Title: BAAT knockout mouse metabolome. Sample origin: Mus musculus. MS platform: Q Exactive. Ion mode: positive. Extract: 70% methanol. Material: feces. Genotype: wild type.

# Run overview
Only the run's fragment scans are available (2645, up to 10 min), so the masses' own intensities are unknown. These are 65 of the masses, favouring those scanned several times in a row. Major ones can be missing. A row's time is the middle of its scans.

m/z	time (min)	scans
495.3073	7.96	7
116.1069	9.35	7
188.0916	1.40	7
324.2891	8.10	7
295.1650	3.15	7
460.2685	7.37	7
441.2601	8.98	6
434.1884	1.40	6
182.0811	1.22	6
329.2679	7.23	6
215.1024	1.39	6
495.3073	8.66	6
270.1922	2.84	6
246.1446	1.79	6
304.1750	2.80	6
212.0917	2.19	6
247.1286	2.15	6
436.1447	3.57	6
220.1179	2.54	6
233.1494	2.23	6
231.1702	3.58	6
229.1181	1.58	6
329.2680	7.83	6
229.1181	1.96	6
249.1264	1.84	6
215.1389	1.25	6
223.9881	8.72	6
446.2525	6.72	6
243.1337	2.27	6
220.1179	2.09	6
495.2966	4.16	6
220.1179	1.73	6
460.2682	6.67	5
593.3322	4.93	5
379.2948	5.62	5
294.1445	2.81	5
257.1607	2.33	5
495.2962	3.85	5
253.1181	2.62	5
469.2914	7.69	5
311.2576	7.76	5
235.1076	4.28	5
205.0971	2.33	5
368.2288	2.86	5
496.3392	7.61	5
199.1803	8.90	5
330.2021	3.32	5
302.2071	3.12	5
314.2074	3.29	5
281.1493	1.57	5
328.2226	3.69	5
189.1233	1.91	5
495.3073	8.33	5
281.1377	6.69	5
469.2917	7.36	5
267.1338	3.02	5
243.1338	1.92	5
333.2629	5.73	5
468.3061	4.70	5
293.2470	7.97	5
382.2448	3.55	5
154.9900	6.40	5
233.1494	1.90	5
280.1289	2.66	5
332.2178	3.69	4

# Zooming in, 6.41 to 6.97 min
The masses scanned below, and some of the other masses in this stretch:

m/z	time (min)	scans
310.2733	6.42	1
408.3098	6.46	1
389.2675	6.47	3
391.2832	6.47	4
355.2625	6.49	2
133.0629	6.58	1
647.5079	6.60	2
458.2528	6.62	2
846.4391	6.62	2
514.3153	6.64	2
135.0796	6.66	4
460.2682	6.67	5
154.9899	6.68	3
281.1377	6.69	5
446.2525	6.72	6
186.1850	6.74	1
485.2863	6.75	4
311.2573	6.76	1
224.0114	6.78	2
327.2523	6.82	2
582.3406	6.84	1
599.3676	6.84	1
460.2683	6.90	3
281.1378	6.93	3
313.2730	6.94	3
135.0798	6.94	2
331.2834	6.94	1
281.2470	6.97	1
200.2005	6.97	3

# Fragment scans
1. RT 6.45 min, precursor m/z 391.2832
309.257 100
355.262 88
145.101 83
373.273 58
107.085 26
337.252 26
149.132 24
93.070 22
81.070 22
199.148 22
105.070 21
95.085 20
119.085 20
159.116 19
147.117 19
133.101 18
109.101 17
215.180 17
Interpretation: Assigned ions: 355.262 C24H35O2+, 309.257 C23H33+, 145.101 C11H13+. [M+H]+, C24H38O4, CC(CCC(=O)O)C1CCC2C3CCC4CC(O)CCC4(C)C3CC(=O)C12C, 12-Ketolithocholic acid [level 2] A positional isomer or stereoisomer could give the same spectrum. (Lipids and lipid-like molecules / Steroids and steroid derivatives)

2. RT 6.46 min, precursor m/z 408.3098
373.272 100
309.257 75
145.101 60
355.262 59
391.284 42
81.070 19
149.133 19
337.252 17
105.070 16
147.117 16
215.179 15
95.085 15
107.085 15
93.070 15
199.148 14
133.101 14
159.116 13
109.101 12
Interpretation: Comes out with scan 1, and together they fit one molecule, C24H38O4, as [M+H]+ there and [M+NH4]+ here. Peaks explained: 391.284 C24H39O4+, 373.272 C24H37O3+, 355.262 C24H35O2+, 309.257 C23H33+, 145.101 C11H13+, 81.070 C6H9+. [M+NH4]+, C24H38O4, CC(CCC(=O)O)C1CCC2C3CCC4CC(O)CCC4(C)C3CC(=O)C12C, 12-Ketolithocholic acid [level 2]

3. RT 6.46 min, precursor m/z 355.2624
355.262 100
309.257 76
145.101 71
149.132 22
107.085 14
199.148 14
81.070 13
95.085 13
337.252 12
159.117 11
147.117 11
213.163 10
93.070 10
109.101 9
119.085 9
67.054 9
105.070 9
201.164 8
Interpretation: Comes out with scan 1, and the two masses fit one molecule, C24H38O4, as [M+H]+ there and [M+H-2H2O]+ here. The ion is then C24H35O2+.

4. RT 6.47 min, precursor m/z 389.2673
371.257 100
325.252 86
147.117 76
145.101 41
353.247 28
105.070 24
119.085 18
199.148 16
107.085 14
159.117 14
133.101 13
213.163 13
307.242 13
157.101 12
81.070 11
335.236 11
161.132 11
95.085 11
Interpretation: Assigned ions: 371.257 C24H35O3+, 325.252 C23H33O+, 147.117 C11H15+. Ion formula C24H37O4+; adduct and structure open. (p = 1.00) Likely class: Steroids and steroid derivatives.

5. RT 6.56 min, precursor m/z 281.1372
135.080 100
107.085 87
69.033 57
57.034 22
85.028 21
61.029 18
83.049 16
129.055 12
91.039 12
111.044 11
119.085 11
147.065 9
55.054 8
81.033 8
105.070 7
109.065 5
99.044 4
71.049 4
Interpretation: Assigned product ions: 135.080 C9H11O+, 107.085 C8H11+, 69.033 C4H5O+. Ion formula C15H21O5+; adduct and structure open. (p = 1.00).
Possible structures for C15H22O6 [M+H-H2O]+ (probability):
  0.27 Cc1ccc(C2OC(CO)C(O)C(C(O)CO)O2)cc1C
  0.09 Cc1ccc(C2OCC(O)C(C(O)C(O)CO)O2)cc1C
  0.07 Cc1ccc(C2OCC(O)C(C(O)C(O)CO)O2)c(C)c1
  0.57 none of these

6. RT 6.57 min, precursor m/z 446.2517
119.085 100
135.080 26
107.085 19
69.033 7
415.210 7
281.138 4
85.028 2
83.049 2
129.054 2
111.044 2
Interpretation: Peaks explained: 415.210 C24H31O6+, 135.080 C9H11O+, 119.085 C9H11+, 107.085 C8H11+, 69.033 C4H5O+. Likely formula C25H32O6 ([M+NH4]+, ion C25H36NO6+). (p = 0.90).
Possible structures for C25H32O6 [M+NH4]+ (probability):
  0.13 Cc1ccc(C2OC(C(O)CO)C3OC(c4ccc(C)c(C)c4)OC(C)C3O2)cc1C
  0.09 Cc1ccc(C2OC3COC(c4ccc(C(C)C)cc4)OC3C(C(O)CO)O2)cc1C
  0.05 Cc1ccc(C2OCC3OC(c4ccc(C(C)C)cc4)OC(C(O)CO)C3O2)cc1C
  0.73 none of these

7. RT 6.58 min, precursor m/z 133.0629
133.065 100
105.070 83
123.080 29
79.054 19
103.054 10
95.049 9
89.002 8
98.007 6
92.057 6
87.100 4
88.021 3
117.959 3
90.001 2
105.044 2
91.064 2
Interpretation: Likely formula C9H8O ([M+H]+, ion C9H9O+). (p = 0.91)

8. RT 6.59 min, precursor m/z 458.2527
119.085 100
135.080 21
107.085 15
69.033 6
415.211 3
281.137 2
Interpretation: Fragments: 135.080 C9H11O+, 119.085 C9H11+, 107.085 C8H11+, 69.033 C4H5O+. Level 4: C26H36NO6+.

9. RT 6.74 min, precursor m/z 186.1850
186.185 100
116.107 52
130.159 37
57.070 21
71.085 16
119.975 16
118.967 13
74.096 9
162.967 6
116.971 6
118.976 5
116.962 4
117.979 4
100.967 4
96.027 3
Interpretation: Fragments: 130.159 C8H20N+, 116.107 C6H14NO+, 71.085 C5H11+, 57.070 C4H9+. Likely formula C11H23NO ([M+H]+, ion C11H24NO+). (p = 0.99).
Possible structures for C11H23NO [M+H]+ (probability):
  0.11 CCC(C)CNC(=O)C(C)C(C)C (in silico)
  0.10 3-methyl-N-(2-methylbutyl)pentanamide, CCC(C)CNC(=O)CC(C)CC
  0.08 N-[(2S)-2-methylbutyl]hexanamide, CCCCCC(=O)NCC(C)CC
  0.06 N-pentylhexanamide, CCCCCNC(=O)CCCCC
  0.65 none of these

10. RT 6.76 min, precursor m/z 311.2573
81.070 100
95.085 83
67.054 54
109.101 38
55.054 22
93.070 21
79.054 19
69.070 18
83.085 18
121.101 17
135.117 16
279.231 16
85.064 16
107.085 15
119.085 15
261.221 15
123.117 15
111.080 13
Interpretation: Assigned ions: 109.101 C8H13+, 95.085 C7H11+, 81.070 C6H9+, 67.054 C5H7+. Ion formula C19H35O3+; adduct and structure open. (p = 1.00) Likely class: Fatty Acyls.

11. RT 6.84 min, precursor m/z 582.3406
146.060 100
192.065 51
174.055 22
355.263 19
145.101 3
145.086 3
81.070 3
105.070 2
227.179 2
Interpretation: Assigned product ions: 355.263 C24H35O2+, 192.065 C10H10NO3+, 174.055 C10H8NO2+, 146.060 C9H8NO+. Likely formula C34H47NO7 ([M+H]+, ion C34H48NO7+). (p = 0.98). Likely class: Steroids and steroid derivatives.
Possible structures for C34H47NO7 [M+H]+ (probability):
  0.17 CC(CCC(=O)O)C1CCC2C3C(O)CC4CC(OC(=O)CC5C(=O)Nc6ccccc65)CCC4(C)C3CC(O)C12C (in silico)
  0.83 none of these

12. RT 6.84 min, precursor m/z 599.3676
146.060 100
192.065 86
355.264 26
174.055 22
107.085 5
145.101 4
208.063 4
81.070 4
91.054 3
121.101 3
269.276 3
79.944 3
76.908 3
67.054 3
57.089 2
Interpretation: Appears at about the same time as scan 11, and the two masses fit one molecule, C34H47NO7, as [M+H]+ there and [M+NH4]+ here. That would make the ion C34H51N2O7+.
Possible structures for C34H47NO7 [M+NH4]+ (probability):
  0.15 CC(CCC(=O)O)C1CCC2C3C(O)CC4CC(OC(=O)CC5C(=O)Nc6ccccc65)CCC4(C)C3CC(O)C12C (in silico)
  0.85 none of these

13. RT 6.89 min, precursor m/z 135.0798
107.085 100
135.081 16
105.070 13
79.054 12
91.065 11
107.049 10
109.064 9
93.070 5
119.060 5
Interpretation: Fragments: 109.064 C7H9O+, 107.085 C8H11+, 107.049 C7H7O+, 105.070 C8H9+, 93.070 C7H9+, 79.054 C6H7+. Ion formula C9H11O+; adduct and structure open. (p = 1.00) Likely class: Benzene and substituted derivatives. Possibly formed in the source.

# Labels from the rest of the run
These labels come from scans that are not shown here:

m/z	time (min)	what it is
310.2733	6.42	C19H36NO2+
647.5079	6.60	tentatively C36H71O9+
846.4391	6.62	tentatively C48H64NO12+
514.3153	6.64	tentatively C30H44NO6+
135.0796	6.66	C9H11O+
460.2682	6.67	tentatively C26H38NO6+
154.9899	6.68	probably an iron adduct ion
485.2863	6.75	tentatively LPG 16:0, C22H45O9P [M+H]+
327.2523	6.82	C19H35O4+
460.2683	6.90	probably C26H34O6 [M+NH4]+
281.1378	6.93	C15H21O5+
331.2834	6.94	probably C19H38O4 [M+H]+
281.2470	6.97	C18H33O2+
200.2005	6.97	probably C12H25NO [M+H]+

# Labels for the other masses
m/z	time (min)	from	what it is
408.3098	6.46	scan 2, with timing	probably [M+NH4]+ of the molecule that gives 391.2832 (putatively 12-Ketolithocholic acid)
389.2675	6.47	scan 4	C24H37O4+
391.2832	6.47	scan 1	putatively 12-Ketolithocholic acid, C24H38O4 [M+H]+
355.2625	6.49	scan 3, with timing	probably [M+H-2H2O]+ of the molecule that gives 391.2832 (putatively 12-Ketolithocholic acid)
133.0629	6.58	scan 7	probably C9H8O [M+H]+
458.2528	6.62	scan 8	C26H36NO6+
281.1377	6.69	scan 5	C15H21O5+
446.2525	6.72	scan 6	probably C25H32O6 [M+NH4]+
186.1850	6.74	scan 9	probably C11H23NO [M+H]+
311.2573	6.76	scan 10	C19H35O3+
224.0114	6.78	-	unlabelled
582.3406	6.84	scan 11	probably C34H47NO7 [M+H]+
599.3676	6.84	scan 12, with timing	probably [M+NH4]+ of the molecule that gives 582.3406 (C34H47NO7)
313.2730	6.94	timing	probably [M+H-H2O]+ of the molecule that gives 331.2834 (C19H38O4)
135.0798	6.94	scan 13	C9H11O+

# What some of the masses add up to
- At 6.47 min, 3 masses probably come from one molecule, putatively 12-Ketolithocholic acid (C24H38O4): 391.2832 [M+H]+, 408.3098 [M+NH4]+ and 355.2625 [M+H-2H2O]+.
- At 6.84 min, 2 masses probably come from one molecule, C34H47NO7: 582.3406 [M+H]+ and 599.3676 [M+NH4]+.
- At 6.94 min, 2 masses probably come from one molecule, C19H38O4: 331.2834 [M+H]+ and 313.2730 [M+H-H2O]+.